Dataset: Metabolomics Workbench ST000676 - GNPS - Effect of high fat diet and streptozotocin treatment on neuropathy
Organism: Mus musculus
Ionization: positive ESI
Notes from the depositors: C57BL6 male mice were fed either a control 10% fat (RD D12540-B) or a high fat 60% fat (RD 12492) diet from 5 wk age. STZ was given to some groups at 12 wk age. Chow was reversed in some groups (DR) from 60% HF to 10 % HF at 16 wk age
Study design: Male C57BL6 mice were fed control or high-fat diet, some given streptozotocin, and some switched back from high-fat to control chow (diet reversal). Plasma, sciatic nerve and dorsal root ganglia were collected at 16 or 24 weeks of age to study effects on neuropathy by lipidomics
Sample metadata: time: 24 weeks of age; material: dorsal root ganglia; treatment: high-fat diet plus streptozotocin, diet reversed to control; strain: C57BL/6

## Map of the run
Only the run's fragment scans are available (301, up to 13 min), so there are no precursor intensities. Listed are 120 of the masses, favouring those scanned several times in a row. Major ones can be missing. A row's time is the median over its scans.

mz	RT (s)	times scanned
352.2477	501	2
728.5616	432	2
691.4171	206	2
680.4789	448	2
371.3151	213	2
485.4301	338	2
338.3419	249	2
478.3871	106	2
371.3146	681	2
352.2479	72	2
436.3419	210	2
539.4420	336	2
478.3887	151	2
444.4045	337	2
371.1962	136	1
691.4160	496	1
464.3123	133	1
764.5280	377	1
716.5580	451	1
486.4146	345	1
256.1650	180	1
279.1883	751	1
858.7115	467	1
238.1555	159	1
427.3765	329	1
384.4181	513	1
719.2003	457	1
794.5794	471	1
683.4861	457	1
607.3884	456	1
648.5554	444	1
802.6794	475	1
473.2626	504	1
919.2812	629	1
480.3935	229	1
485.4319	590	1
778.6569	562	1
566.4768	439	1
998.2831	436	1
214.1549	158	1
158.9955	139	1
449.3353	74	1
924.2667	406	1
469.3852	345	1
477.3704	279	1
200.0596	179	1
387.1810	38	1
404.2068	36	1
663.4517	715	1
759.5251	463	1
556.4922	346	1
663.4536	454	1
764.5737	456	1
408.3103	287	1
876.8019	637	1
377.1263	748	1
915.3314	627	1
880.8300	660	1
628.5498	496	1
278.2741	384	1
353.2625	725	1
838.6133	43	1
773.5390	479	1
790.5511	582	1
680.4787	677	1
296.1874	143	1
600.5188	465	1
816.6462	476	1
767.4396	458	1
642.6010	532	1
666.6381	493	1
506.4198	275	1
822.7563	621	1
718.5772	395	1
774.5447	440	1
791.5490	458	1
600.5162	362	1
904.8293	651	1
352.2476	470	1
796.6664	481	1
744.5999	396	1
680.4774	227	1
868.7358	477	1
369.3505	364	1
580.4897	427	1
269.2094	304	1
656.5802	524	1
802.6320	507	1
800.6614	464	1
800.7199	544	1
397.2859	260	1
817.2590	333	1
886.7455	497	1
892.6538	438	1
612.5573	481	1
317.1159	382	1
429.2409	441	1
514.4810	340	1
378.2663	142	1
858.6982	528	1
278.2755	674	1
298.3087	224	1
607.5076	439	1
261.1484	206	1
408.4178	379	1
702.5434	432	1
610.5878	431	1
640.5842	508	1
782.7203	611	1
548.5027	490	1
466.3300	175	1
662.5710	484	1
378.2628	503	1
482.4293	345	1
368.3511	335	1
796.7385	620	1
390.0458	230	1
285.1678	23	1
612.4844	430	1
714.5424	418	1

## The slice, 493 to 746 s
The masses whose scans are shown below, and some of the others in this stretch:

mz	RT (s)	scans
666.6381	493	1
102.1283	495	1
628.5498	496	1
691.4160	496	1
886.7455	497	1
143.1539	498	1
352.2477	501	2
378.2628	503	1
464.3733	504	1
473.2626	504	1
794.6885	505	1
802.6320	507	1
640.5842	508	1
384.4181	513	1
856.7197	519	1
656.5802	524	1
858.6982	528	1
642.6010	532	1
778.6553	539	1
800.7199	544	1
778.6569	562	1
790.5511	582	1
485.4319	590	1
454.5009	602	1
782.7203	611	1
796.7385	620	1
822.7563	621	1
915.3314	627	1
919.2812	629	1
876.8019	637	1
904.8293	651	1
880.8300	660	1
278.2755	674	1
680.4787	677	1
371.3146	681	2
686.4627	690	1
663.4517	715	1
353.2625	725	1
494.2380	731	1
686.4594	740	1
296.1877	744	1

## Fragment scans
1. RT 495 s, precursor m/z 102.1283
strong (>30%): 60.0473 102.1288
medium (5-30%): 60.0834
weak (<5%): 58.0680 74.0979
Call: Tentative composition C6H16N+.

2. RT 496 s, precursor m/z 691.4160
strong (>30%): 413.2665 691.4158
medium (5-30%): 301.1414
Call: Tentative composition C40H60NaO8+.

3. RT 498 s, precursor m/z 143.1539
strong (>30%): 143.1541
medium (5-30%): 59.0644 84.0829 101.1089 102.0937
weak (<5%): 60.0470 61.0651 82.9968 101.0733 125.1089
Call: Tentative composition C8H19N2+. This ion alone may not settle the call.

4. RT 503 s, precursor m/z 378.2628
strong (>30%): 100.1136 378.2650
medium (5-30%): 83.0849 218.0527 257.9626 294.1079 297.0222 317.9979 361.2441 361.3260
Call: Tentative composition C22H36NO4+. A better scan would help confirm this.

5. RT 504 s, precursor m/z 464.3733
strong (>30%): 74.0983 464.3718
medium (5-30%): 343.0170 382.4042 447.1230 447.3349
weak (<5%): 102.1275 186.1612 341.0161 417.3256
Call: Tentative composition C28H50NO4+. A better scan would help confirm this.

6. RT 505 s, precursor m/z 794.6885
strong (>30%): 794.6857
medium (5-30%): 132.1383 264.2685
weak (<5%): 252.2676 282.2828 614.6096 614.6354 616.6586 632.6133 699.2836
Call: A weak lead: HexCer 42:1;O2, C48H93NO8, [M+H-H2O]+.
Annotated peaks: 132.1383 C7H18NO+; 252.2676 C17H34N+; 264.2685 C18H34N+; 614.6096 C38H80NO4+; 632.6133 C45H78N+; 794.6857 C48H92NO7+ precursor

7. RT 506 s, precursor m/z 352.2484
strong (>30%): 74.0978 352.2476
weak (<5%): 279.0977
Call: The ion is C20H34NO4+. A better scan would help confirm this.

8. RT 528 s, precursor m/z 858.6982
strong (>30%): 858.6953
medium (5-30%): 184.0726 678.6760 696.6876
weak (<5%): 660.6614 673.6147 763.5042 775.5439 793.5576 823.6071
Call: Likely the lipid PC 41:1 (C49H96NO8P, [M+H]+).
Annotated peaks: 184.0726 C5H15NO4P+; 660.6614 C44H86NO2+; 678.6760 C44H88NO3+; 696.6876 C44H90NO4+; 858.6953 C49H97NO8P+ precursor

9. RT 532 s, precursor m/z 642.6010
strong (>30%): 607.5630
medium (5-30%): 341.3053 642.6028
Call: Tentative composition C39H80NO5+.
Annotated peaks: 341.3053 C21H41O3+; 607.5630 C39H75O4+ loss of H2O + NH3; 642.6028 C39H80NO5+ precursor

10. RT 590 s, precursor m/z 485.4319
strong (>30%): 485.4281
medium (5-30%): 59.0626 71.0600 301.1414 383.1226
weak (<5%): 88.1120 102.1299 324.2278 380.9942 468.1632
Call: Fragments with one fitting formula: 88.1120 C5H14N+, 71.0600 C3H7N2+. Formula: undetermined. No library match.

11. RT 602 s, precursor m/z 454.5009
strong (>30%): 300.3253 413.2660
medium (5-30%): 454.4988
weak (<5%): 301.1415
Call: The ion is C30H64NO+. Some main peaks are unassigned, so the spectrum may be mixed.

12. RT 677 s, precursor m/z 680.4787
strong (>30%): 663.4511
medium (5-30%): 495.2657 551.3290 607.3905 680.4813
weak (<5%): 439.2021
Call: Likely Tris(2,4-di-tert-butylphenyl)phosphate, CC(C)(C)c1ccc(OP(=O)(Oc2ccc(C(C)(C)C)cc2C(C)(C)C)Oc2ccc(C(C)(C)C)cc2C(C)(C)C)c(C(C)(C)C)c1 or a close isomer (C42H63O4P, [M+NH4]+). Class: Organic phosphoric acids and derivatives.
Annotated peaks: 495.2657 C30H40O4P+; 551.3290 C34H48O4P+; 607.3905 C38H56O4P+ loss of C4H11N; 663.4511 C42H64O4P+ loss of NH3; 680.4813 C42H67NO4P+ precursor
Chance of each structure for C42H63O4P [M+NH4]+: 0.36 Tris(2,4-di-tert-butylphenyl)phosphate, CC(C)(C)c1ccc(OP(=O)(Oc2ccc(C(C)(C)C)cc2C(C)(C)C)Oc2ccc(C(C)(C)C)cc2C(C)(C)C)c(C(C)(C)C)c1; 0.04 tris(3,5-ditert-butylphenyl) phosphate, CC(C)(C)c1cc(OP(=O)(Oc2cc(C(C)(C)C)cc(C(C)(C)C)c2)Oc2cc(C(C)(C)C)cc(C(C)(C)C)c2)cc(C(C)(C)C)c1; 0.60 not listed

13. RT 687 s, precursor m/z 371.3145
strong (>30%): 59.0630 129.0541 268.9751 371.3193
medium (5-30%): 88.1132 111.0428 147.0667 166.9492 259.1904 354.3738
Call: Tentative composition C22H43O4+.

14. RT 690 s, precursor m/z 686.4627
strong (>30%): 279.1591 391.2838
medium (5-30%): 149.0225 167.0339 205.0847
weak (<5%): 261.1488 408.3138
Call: Tentative composition C40H64NO8+. This ion alone may not settle the call.
Annotated peaks: 149.0225 C8H5O3+; 167.0339 C8H7O4+; 205.0847 C12H13O3+; 279.1591 C16H23O4+; 391.2838 C24H39O4+

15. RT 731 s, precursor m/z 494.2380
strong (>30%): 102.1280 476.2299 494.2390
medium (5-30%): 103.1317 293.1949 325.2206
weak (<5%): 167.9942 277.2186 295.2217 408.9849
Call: Tentative composition C26H40NO4S2+.
Annotated peaks: 102.1280 C6H16N+; 167.9942 C7H6NS2+; 277.2186 C15H33O2S+; 325.2206 C19H33O2S+; 476.2299 C26H38NO3S2+ loss of H2O; 494.2390 C26H40NO4S2+ precursor

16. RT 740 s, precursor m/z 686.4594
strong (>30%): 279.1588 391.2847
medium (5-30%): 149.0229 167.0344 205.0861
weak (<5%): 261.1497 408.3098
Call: Tentative formulas, best first: C33H69NO11P+, score 0.18; C38H65NNaO8+, score 0.11. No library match.

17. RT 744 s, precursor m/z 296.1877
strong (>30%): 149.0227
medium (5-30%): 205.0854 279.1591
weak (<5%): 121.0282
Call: [M+NH4]+ of C16H22O4; a weak lead is Dibutyl phthalate, CCCCOC(=O)c1ccccc1C(=O)OCCCC or something close to it. A better scan would help confirm this.
Annotated peaks: 149.0227 C8H5O3+; 279.1591 C16H23O4+ loss of NH3

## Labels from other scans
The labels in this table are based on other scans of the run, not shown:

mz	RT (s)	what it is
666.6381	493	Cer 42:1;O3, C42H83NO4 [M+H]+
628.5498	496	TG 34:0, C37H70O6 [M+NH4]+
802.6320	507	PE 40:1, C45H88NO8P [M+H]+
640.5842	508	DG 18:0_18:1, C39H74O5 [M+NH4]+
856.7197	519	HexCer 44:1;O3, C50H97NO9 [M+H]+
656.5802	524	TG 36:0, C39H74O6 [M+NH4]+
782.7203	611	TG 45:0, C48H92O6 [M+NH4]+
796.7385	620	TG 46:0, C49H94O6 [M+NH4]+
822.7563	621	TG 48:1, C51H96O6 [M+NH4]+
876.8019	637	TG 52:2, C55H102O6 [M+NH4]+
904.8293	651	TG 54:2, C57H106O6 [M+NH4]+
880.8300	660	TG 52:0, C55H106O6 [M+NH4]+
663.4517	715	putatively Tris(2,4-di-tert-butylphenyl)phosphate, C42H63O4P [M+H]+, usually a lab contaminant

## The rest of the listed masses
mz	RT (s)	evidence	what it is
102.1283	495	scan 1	tentatively C6H16N+
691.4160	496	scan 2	tentatively C40H60NaO8+
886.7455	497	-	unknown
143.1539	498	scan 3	tentatively C8H19N2+
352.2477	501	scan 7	probably C20H34NO4+
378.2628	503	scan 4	tentatively C22H36NO4+
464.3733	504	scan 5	tentatively C28H50NO4+
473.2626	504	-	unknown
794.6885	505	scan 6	tentatively HexCer 42:1;O2, C48H93NO8 [M+H-H2O]+
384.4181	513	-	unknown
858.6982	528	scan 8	likely PC 41:1, C49H96NO8P [M+H]+
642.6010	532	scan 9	tentatively C39H80NO5+
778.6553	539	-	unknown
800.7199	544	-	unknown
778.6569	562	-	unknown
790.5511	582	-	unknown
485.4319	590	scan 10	unknown
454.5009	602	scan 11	probably C30H64NO+ (the spectrum may be mixed)
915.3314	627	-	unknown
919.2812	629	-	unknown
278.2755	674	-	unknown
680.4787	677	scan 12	likely Tris(2,4-di-tert-butylphenyl)phosphate or an isomer, C42H63O4P [M+NH4]+, usually a lab contaminant
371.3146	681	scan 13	tentatively C22H43O4+
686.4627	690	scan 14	tentatively C40H64NO8+
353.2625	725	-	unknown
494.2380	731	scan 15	tentatively C26H40NO4S2+
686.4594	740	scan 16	unknown
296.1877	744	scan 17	tentatively Dibutyl phthalate or an isomer, C16H22O4 [M+NH4]+, usually a lab contaminant